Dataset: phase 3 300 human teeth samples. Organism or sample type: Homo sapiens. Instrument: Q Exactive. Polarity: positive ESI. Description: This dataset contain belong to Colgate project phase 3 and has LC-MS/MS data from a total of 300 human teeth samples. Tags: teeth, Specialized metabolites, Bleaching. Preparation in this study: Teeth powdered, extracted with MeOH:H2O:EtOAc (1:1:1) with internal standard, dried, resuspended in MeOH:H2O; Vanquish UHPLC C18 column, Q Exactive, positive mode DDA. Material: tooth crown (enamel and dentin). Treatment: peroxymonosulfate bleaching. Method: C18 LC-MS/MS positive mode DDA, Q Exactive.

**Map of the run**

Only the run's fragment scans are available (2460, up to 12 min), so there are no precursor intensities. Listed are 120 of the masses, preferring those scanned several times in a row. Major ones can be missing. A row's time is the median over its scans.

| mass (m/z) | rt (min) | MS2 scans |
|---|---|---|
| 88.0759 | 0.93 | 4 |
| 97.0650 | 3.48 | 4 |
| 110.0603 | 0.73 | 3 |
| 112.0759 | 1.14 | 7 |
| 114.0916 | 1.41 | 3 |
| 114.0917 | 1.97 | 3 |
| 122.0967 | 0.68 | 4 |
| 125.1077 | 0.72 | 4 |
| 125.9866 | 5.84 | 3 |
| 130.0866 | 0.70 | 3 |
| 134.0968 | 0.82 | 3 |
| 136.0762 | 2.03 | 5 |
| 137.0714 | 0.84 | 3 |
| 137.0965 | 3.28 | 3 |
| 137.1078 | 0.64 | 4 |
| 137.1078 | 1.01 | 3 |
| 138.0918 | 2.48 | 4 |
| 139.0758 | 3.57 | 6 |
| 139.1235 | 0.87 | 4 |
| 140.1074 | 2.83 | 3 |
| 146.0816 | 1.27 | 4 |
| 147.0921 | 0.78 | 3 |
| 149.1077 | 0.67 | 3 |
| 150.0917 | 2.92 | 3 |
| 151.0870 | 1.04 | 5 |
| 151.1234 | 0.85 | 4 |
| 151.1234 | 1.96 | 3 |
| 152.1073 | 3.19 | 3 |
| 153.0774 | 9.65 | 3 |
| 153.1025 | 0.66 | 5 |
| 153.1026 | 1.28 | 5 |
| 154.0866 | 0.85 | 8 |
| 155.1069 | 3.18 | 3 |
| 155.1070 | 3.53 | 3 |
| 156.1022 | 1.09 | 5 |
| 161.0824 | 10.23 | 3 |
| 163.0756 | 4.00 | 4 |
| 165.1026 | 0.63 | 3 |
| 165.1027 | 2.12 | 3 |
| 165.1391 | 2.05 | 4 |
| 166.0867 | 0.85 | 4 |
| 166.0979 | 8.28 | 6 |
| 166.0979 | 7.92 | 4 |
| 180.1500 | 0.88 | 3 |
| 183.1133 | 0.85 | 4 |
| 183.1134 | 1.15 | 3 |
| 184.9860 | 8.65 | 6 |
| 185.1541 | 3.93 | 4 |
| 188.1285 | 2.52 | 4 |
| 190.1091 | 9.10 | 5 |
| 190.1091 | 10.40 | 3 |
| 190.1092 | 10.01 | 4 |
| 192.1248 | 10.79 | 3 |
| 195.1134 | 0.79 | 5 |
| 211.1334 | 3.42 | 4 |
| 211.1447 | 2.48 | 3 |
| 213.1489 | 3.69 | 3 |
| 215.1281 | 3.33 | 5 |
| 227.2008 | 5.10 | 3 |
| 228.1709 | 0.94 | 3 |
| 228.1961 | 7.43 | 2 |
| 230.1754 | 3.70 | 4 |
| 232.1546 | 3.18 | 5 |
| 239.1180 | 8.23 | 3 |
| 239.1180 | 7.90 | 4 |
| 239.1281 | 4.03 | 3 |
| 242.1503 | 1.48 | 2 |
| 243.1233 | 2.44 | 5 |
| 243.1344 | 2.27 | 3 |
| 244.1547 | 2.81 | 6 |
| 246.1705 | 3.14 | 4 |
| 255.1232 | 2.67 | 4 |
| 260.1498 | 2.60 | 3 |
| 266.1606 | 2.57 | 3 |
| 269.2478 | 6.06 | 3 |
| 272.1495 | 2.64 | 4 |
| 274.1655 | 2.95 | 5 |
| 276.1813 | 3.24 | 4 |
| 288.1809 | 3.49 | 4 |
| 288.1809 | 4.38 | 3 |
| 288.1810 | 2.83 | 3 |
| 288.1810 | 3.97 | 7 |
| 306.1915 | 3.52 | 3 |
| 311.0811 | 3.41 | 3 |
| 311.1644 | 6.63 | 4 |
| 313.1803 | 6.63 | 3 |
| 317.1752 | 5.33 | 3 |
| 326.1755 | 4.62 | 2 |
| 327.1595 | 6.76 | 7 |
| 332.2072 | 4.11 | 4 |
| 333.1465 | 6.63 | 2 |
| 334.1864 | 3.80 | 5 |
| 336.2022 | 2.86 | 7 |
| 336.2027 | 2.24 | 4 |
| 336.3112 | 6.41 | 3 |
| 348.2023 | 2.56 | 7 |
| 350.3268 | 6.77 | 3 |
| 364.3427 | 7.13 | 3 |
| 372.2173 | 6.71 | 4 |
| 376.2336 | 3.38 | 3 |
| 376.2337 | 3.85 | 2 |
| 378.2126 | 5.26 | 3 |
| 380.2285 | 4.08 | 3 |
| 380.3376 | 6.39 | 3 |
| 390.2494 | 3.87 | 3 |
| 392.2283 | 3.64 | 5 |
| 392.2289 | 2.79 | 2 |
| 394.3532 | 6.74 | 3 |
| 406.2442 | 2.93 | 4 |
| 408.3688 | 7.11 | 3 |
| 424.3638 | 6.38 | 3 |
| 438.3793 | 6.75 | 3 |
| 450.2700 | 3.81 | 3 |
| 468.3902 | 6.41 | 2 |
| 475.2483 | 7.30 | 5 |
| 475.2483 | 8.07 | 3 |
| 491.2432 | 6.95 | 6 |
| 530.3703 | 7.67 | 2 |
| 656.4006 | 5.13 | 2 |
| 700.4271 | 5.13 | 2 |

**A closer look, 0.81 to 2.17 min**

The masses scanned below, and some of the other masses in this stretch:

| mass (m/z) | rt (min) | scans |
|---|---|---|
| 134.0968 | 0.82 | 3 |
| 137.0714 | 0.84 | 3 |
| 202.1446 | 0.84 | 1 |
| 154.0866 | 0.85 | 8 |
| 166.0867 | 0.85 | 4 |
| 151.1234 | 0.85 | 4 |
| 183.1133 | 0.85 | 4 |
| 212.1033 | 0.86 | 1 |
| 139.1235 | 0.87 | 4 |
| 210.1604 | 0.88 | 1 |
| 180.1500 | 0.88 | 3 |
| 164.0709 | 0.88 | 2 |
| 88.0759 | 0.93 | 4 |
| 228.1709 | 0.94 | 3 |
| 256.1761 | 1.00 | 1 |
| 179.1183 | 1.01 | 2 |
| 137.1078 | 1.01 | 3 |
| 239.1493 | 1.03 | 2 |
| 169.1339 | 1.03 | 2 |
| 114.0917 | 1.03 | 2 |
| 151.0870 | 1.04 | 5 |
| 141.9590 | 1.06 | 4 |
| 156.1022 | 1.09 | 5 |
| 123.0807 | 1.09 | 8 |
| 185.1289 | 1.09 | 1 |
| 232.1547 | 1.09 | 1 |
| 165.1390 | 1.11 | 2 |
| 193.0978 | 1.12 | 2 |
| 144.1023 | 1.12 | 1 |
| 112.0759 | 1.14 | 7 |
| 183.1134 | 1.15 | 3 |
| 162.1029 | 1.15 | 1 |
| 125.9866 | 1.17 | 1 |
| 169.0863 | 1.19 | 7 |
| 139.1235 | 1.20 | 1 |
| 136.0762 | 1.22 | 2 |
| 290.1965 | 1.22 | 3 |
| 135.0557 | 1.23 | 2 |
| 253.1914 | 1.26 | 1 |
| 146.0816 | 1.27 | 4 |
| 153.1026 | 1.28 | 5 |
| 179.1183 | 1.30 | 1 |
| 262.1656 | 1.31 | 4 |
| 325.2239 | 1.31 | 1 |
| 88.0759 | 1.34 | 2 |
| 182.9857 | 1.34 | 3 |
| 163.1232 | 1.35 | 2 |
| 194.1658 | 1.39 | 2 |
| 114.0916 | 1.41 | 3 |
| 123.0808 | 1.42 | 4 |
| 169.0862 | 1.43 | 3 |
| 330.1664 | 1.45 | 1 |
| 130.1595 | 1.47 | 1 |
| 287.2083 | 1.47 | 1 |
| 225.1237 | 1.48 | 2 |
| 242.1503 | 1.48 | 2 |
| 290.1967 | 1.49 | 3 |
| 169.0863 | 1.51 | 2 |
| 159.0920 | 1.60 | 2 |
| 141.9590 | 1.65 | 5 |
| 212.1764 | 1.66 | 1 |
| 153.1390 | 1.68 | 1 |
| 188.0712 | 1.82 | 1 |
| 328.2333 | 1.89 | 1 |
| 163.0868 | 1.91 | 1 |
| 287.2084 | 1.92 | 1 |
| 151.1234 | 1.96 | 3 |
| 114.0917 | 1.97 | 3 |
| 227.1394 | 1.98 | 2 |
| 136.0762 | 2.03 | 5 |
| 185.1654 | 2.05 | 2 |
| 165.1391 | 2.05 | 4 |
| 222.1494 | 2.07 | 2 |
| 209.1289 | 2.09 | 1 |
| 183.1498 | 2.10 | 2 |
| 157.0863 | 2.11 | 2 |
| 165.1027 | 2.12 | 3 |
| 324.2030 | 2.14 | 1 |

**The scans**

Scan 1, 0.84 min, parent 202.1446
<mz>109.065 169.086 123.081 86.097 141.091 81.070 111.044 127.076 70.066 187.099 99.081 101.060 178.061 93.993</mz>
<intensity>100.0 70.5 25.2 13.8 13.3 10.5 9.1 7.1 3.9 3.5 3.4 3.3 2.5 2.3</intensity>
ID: Low-mass fragments fit 141.091 C8H13O2+, 127.076 C7H11O2+, 86.097 C5H12N+, 81.070 C6H9+. Formula candidates: C10H20NO3+, score 0.40.

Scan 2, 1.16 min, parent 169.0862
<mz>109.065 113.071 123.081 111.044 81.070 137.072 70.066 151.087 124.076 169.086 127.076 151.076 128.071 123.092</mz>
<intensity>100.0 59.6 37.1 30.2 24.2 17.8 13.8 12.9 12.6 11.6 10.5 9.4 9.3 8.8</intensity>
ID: Neutral losses: C2H2O to 127.076, C2H4O2 to 109.065. Low-mass fragments fit 137.072 C7H9N2O+, 128.071 C6H10NO2+, 127.076 C7H11O2+, 124.076 C7H10NO+, 113.071 C5H9N2O+, 111.044 C6H7O2+, 109.065 C7H9O+, 81.070 C6H9+.

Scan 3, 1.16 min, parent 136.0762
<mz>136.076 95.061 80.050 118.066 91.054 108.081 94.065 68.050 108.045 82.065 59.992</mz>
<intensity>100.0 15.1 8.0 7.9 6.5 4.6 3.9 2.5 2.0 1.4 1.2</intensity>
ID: Ion formula C8H10NO+; adduct and structure open.
Peak assignments: 68.050 = C4H6N+; 80.050 = C5H6N+; 82.065 = C5H8N+; 91.054 = C7H7+; 94.065 = C6H8N+; 108.045 = C6H6NO+; 108.081 = C7H10N+; 118.066 = C8H8N+; 136.076 = C8H10NO+ (precursor)

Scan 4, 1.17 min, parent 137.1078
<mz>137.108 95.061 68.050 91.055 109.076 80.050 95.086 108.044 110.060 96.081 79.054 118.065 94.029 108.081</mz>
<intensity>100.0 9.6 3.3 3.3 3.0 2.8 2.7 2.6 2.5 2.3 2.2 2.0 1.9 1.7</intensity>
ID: Ion C8H13N2+, likely [M+H]+ of C8H12N2; structure open.
Peak assignments: 68.050 = C4H6N+; 79.054 = C6H7+; 80.050 = C5H6N+; 91.055 = C7H7+; 95.061 = C5H7N2+; 95.086 = C7H11+; 96.081 = C6H10N+; 108.081 = C7H10N+; 109.076 = C6H9N2+; 137.108 = C8H13N2+ (precursor)
Ranked candidates for C8H12N2 [M+H]+: 2,3,5,6-Tetramethylpyrazine, Cc1nc(C)c(C)nc1C: 0.23; none of these: 0.77

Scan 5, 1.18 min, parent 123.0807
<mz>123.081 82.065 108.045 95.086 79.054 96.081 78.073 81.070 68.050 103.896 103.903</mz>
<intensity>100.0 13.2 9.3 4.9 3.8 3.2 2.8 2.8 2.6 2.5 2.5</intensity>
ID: Ion C8H11O+, likely [M+H]+ of C8H10O; structure open.

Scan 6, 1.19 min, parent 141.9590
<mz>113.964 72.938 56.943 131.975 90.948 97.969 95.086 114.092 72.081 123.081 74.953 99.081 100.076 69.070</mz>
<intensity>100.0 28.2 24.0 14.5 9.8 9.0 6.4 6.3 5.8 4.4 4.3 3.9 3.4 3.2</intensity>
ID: Reads as iron adduct ion (FeC3H4NO2+).

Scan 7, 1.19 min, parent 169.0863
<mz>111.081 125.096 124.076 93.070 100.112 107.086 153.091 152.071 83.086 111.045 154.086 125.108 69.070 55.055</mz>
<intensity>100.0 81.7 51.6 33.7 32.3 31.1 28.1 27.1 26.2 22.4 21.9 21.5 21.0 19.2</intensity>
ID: Neutral losses: CO2 to 125.096, C3H2O3 to 83.086. Low-mass fragments fit 125.096 C8H13O+, 124.076 C7H10NO+, 111.081 C7H11O+, 111.045 C6H7O2+, 107.086 C8H11+, 93.070 C7H9+, 83.086 C6H11+, 69.070 C5H9+, 55.055 C4H7+.

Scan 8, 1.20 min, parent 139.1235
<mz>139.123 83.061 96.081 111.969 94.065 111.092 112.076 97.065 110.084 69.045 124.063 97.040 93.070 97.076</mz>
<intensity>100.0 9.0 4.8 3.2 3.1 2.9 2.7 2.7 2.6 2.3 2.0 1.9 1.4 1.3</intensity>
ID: Ion C8H15N2+, likely [M+H]+ of C8H14N2; structure open.
Peak assignments: 69.045 = C3H5N2+; 83.061 = C4H7N2+; 93.070 = C7H9+; 94.065 = C6H8N+; 96.081 = C6H10N+; 97.076 = C5H9N2+; 111.092 = C6H11N2+; 139.123 = C8H15N2+ (precursor)
Ranked candidates: C4mim, CCCCn1cc[n+](C)c1 as [M]+: 0.15; 5-(2-methylbutyl)-1H-imidazole, CCC(C)Cc1cnc[nH]1 as [M+H]+: 0.04; none of these: 0.81

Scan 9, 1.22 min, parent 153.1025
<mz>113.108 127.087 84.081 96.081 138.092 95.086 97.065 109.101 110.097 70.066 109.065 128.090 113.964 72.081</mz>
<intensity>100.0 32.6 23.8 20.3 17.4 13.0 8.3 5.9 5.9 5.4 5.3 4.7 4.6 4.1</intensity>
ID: Ion formula probably C8H13N2O+.
Peak assignments: 70.066 = C4H8N+; 72.081 = C4H10N+; 84.081 = C5H10N+; 95.086 = C7H11+; 96.081 = C6H10N+; 97.065 = C6H9O+; 109.065 = C7H9O+; 110.097 = C7H12N+; 127.087 = C6H11N2O+

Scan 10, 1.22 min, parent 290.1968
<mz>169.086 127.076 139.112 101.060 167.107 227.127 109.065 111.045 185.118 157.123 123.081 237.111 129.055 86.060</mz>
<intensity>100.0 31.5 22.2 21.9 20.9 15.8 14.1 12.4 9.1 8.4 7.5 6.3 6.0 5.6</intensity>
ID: Ion formula probably C14H28NO5+.

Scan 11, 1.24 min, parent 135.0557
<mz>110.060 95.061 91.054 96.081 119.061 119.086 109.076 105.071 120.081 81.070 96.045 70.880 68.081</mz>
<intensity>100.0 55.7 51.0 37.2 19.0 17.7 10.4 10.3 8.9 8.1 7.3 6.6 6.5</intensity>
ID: Ion formula C7H7N2O+; adduct and structure open. This scan alone may not settle the call. Much of the strong signal is not assigned to this ion.

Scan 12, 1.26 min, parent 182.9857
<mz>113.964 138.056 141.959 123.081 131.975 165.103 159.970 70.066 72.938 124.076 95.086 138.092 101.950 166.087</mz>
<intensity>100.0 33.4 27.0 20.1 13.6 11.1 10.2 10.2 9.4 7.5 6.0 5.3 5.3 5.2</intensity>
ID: Reads as iron adduct ion (FeC5H7N2O2+).

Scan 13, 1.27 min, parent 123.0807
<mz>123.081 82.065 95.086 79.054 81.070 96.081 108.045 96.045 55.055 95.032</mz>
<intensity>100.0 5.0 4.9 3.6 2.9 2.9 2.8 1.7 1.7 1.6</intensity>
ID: Ion C8H11O+, likely [M+H]+ of C8H10O; structure open.

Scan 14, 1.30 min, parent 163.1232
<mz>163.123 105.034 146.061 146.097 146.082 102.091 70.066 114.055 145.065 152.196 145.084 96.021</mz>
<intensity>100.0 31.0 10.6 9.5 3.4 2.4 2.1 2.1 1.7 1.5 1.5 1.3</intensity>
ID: Ion formula probably C10H15N2+. This scan alone may not settle the call.

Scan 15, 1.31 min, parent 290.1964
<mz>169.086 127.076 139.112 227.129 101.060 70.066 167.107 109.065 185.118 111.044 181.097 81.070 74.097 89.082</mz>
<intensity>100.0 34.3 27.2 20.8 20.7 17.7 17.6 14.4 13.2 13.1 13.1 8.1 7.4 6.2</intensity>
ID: Ion formula probably C14H28NO5+.
Peak assignments: 81.070 = C6H9+; 101.060 = C5H9O2+; 109.065 = C7H9O+; 111.044 = C6H7O2+; 127.076 = C7H11O2+; 139.112 = C9H15O+; 185.118 = C10H17O3+; 227.129 = C12H19O4+

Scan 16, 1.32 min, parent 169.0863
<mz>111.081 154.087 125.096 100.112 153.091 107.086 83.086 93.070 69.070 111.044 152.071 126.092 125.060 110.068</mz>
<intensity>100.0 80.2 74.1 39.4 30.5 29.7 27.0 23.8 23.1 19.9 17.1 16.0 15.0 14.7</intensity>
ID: Neutral losses: CO2 to 125.096, C3H2O3 to 83.086. Low-mass fragments fit 125.096 C8H13O+, 125.060 C7H9O2+, 111.081 C7H11O+, 111.044 C6H7O2+, 107.086 C8H11+, 93.070 C7H9+, 83.086 C6H11+, 69.070 C5H9+.

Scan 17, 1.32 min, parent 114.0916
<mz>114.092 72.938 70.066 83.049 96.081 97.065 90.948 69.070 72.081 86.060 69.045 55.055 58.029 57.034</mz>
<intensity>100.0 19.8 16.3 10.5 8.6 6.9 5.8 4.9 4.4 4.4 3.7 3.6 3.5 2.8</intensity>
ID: Ion formula C6H12NO+; adduct and structure open.
Peak assignments: 55.055 = C4H7+; 57.034 = C3H5O+; 58.029 = C2H4NO+; 69.070 = C5H9+; 70.066 = C4H8N+; 72.081 = C4H10N+; 83.049 = C5H7O+; 86.060 = C4H8NO+; 96.081 = C6H10N+; 97.065 = C6H9O+; 114.092 = C6H12NO+ (precursor)

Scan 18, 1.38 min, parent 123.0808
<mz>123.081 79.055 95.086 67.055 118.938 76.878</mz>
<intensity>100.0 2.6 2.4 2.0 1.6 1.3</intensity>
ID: Ion C8H11O+, likely [M+H]+ of C8H10O; structure open.
Peak assignments: 67.055 = C5H7+; 79.055 = C6H7+; 95.086 = C7H11+
Ranked candidates for C8H10O [M+H]+: 4-ethynylhexa-1,5-dien-3-ol, C#CC(C=C)C(O)C=C: 0.04; 2,3-dimethylhex-2-en-4-ynal, CC#CC(C)=C(C)C=O: 0.04; 4-ethenylhexa-1,4-dien-3-one, C=CC(=O)C(C=C)=CC: 0.03; none of these: 0.89

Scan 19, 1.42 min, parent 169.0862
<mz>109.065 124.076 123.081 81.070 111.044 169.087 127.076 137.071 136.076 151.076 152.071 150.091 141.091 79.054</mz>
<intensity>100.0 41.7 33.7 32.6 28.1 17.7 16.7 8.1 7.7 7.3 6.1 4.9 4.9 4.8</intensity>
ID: Ion C9H13O3+, likely [M+H]+ of C9H12O3; structure open.
Peak assignments: 79.054 = C6H7+; 81.070 = C6H9+; 109.065 = C7H9O+; 111.044 = C6H7O2+; 127.076 = C7H11O2+; 141.091 = C8H13O2+; 151.076 = C9H11O2+; 169.087 = C9H13O3+ (precursor)

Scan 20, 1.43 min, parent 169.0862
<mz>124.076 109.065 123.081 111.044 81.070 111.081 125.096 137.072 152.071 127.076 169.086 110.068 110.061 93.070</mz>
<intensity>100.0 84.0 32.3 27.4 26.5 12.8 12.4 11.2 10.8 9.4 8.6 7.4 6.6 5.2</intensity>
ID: Ion C9H13O3+, likely [M+H]+ of C9H12O3; structure open.
Peak assignments: 81.070 = C6H9+; 93.070 = C7H9+; 109.065 = C7H9O+; 111.044 = C6H7O2+; 111.081 = C7H11O+; 125.096 = C8H13O+; 127.076 = C7H11O2+; 169.086 = C9H13O3+ (precursor)

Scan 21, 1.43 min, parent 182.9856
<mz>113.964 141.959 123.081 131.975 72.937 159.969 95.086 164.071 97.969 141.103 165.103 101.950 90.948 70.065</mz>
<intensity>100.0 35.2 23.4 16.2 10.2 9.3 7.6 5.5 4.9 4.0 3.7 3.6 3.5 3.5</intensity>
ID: Reads as iron adduct ion (FeC5H7N2O2+).

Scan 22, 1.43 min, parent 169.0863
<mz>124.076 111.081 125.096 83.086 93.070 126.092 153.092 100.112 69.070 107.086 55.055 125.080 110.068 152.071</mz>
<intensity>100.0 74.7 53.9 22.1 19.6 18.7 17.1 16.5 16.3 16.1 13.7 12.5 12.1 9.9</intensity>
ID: Ion formula C9H13O3+; adduct and structure open. Possibly formed in the source.
Peak assignments: 55.055 = C4H7+; 69.070 = C5H9+; 83.086 = C6H11+; 93.070 = C7H9+; 107.086 = C8H11+; 111.081 = C7H11O+; 125.096 = C8H13O+

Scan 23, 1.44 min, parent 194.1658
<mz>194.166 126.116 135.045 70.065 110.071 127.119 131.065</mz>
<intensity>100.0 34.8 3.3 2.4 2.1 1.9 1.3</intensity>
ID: Formula candidates: C11H20N3+, score 0.57. If right, neutral C11H19N3, [M+H]+. Under C11H20N3+: peaks explained: 110.071 C5H8N3+, 70.065 C4H8N+.

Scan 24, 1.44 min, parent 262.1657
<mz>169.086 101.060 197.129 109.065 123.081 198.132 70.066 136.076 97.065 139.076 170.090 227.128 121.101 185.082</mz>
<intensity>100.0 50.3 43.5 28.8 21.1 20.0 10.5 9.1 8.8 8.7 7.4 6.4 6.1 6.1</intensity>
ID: Ion formula probably C12H24NO5+.
Peak assignments: 97.065 = C6H9O+; 101.060 = C5H9O2+; 109.065 = C7H9O+; 121.101 = C9H13+; 139.076 = C8H11O2+; 169.086 = C9H13O3+; 185.082 = C9H13O4+; 227.128 = C12H19O4+

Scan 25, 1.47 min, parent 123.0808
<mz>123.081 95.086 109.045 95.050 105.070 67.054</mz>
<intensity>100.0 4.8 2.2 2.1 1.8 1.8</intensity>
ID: Ion C8H11O+, likely [M+H]+ of C8H10O; structure open.
Peak assignments: 67.054 = C5H7+; 95.050 = C6H7O+; 95.086 = C7H11+; 105.070 = C8H9+
Ranked candidates for C8H10O [M+H]+: 2-Phenylethanol, OCCc1ccccc1: 0.13; none of these: 0.87

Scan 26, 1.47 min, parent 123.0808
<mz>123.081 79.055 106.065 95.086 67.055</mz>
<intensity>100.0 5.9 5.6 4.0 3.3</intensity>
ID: Ion C8H11O+, likely [M+H]+ of C8H10O; structure open.
Peak assignments: 67.055 = C5H7+; 79.055 = C6H7+; 95.086 = C7H11+

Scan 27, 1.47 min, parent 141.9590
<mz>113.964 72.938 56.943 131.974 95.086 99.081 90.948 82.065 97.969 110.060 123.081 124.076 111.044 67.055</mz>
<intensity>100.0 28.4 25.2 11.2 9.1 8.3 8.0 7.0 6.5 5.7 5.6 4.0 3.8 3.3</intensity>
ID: Reads as iron adduct ion (FeC3H4NO2+).

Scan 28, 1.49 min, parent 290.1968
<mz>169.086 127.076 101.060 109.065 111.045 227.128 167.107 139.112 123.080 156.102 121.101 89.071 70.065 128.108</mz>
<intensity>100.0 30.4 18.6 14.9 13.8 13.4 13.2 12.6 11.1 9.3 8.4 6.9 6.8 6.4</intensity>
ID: Ion formula probably C14H28NO5+.
Peak assignments: 101.060 = C5H9O2+; 109.065 = C7H9O+; 111.045 = C6H7O2+; 121.101 = C9H13+; 127.076 = C7H11O2+; 139.112 = C9H15O+; 156.102 = C8H14NO2+; 227.128 = C12H19O4+

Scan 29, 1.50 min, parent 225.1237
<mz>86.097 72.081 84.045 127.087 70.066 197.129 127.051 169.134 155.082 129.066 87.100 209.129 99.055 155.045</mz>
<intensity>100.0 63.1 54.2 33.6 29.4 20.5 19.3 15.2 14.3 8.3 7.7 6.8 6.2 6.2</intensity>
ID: Ion C11H17N2O3+, likely [M+H]+ of C11H16N2O3; structure open.
Peak assignments: 70.066 = C4H8N+; 72.081 = C4H10N+; 84.045 = C4H6NO+; 86.097 = C5H12N+; 99.055 = C4H7N2O+; 127.051 = C5H7N2O2+; 127.087 = C6H11N2O+; 129.066 = C5H9N2O2+; 155.045 = C6H7N2O3+; 155.082 = C7H11N2O2+; 169.134 = C9H17N2O+; 197.129 = C10H17N2O2+

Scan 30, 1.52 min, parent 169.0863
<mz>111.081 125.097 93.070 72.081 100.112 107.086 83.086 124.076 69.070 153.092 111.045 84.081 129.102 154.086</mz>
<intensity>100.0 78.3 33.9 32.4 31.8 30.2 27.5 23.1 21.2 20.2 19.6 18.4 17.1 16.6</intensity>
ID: Neutral losses: CO2 to 125.097, C3H2O3 to 83.086. Low-mass fragments fit 153.092 C9H13O2+, 125.097 C8H13O+, 124.076 C7H10NO+, 111.081 C7H11O+, 111.045 C6H7O2+, 107.086 C8H11+, 93.070 C7H9+, 83.086 C6H11+, 69.070 C5H9+.

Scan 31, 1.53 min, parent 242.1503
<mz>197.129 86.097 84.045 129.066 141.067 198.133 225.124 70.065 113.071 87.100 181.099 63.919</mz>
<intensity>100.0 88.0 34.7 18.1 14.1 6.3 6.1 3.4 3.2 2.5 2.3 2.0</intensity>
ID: [M+H]+ of C11H19N3O3; a weak lead is CC(C)CC1NC(=O)C(CCC(N)=O)NC1=O or something close to it.
Peak assignments: 84.045 = C4H6NO+; 86.097 = C5H12N+; 129.066 = C5H9N2O2+; 141.067 = C6H9N2O2+; 197.129 = C10H17N2O2+; 225.124 = C11H17N2O3+

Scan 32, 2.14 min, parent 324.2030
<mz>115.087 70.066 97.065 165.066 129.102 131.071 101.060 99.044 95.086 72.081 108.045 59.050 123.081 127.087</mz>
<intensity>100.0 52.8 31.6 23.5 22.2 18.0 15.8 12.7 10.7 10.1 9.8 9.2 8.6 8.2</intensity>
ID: Ion formula probably C14H30NO7+. The call may need more than this one scan.
Peak assignments: 59.050 = C3H7O+; 95.086 = C7H11+; 97.065 = C6H9O+; 99.044 = C5H7O2+; 101.060 = C5H9O2+; 131.071 = C6H11O3+

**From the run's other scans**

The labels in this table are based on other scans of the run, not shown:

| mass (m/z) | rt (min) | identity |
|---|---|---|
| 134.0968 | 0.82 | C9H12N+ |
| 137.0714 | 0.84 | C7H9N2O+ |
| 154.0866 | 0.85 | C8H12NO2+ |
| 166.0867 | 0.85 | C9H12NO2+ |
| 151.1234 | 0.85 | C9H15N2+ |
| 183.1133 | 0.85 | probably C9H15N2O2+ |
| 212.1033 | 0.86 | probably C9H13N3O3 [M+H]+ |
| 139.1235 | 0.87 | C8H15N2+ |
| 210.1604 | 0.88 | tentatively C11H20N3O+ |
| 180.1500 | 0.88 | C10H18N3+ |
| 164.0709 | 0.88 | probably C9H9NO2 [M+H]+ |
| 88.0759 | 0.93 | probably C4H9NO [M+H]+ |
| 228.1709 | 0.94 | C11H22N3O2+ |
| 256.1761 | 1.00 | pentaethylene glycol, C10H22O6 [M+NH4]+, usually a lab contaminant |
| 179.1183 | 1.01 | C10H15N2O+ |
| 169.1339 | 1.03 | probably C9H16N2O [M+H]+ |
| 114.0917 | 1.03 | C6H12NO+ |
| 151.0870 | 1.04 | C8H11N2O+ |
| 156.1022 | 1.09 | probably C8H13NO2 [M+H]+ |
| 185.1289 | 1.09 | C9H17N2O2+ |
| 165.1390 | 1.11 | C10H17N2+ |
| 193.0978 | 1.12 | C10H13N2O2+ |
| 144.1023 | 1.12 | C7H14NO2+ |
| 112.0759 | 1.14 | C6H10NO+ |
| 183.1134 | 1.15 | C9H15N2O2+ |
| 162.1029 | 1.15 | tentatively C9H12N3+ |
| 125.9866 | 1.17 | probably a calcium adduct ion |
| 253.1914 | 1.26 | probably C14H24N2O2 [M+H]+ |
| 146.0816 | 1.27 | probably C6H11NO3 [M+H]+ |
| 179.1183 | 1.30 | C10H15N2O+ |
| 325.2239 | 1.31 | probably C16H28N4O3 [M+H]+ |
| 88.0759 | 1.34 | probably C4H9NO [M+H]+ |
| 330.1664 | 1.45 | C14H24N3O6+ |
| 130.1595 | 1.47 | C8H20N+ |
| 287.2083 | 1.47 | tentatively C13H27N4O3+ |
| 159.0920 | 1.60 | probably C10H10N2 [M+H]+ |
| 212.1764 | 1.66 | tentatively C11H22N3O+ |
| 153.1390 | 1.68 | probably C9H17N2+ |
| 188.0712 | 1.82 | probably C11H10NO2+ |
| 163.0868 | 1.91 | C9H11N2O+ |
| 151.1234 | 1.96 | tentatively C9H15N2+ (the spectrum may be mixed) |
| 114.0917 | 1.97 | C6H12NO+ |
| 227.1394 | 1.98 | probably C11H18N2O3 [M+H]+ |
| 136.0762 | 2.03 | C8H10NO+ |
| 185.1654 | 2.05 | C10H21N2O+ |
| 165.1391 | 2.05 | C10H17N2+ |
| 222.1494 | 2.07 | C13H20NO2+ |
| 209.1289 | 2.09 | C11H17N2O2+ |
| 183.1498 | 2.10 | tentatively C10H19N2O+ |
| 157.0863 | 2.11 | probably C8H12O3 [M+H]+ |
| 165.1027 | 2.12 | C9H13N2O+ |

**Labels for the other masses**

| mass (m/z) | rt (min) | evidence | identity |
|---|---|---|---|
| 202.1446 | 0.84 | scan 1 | unknown |
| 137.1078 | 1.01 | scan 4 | probably C8H12N2 [M+H]+ |
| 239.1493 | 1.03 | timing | probably [M+H]+ of the molecule that gives 256.1761 (pentaethylene glycol), usually a lab contaminant |
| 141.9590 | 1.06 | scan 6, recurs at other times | probably an iron adduct ion (perhaps background, or a peak's tail) |
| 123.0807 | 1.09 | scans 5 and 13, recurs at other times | probably C8H10O [M+H]+ (perhaps background, or a peak's tail) |
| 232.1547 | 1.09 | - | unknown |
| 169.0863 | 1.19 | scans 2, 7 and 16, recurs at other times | unknown (perhaps background, or a peak's tail) |
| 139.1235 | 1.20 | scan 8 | probably C8H14N2 [M+H]+ |
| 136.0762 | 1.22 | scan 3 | C8H10NO+ |
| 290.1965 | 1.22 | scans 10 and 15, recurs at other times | tentatively C14H28NO5+ (perhaps background, or a peak's tail) |
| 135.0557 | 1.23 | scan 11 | probably C7H7N2O+ (the spectrum may be mixed) |
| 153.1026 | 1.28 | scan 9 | tentatively C8H13N2O+ |
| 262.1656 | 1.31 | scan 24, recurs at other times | tentatively C12H24NO5+ (perhaps background, or a peak's tail) |
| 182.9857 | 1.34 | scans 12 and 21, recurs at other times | probably an iron adduct ion (perhaps background, or a peak's tail) |
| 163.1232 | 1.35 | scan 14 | tentatively C10H15N2+ |
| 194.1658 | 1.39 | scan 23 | unknown |
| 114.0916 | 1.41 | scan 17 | C6H12NO+ |
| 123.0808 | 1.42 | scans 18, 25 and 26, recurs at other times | probably C8H10O [M+H]+ (perhaps background, or a peak's tail) |
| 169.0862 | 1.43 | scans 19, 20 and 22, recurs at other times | probably C9H12O3 [M+H]+ (perhaps background, or a peak's tail) |
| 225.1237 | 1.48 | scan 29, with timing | probably [M+H-NH3]+ of the molecule that gives 242.1503 (tentatively CC(C)CC1NC(=O)C(CCC(N)=O)NC1=O or an isomer) |
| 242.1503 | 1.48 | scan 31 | tentatively CC(C)CC1NC(=O)C(CCC(N)=O)NC1=O or an isomer, C11H19N3O3 [M+H]+ |
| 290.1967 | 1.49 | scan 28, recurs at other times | tentatively C14H28NO5+ (perhaps background, or a peak's tail) |
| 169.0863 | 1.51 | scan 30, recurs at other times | unknown (perhaps background, or a peak's tail) |
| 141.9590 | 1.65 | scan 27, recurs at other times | probably an iron adduct ion (perhaps background, or a peak's tail) |
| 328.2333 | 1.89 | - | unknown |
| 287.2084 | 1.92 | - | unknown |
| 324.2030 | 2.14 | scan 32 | tentatively C14H30NO7+ |

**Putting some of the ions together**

- At 1.00 min, 2 masses probably come from one molecule, pentaethylene glycol (C10H22O6), usually a lab contaminant: 256.1761 [M+NH4]+ and 239.1493 [M+H]+.
- At 1.48 min, 2 masses probably come from one molecule, tentatively CC(C)CC1NC(=O)C(CCC(N)=O)NC1=O or an isomer (C11H19N3O3): 242.1503 [M+H]+ and 225.1237 [M+H-NH3]+.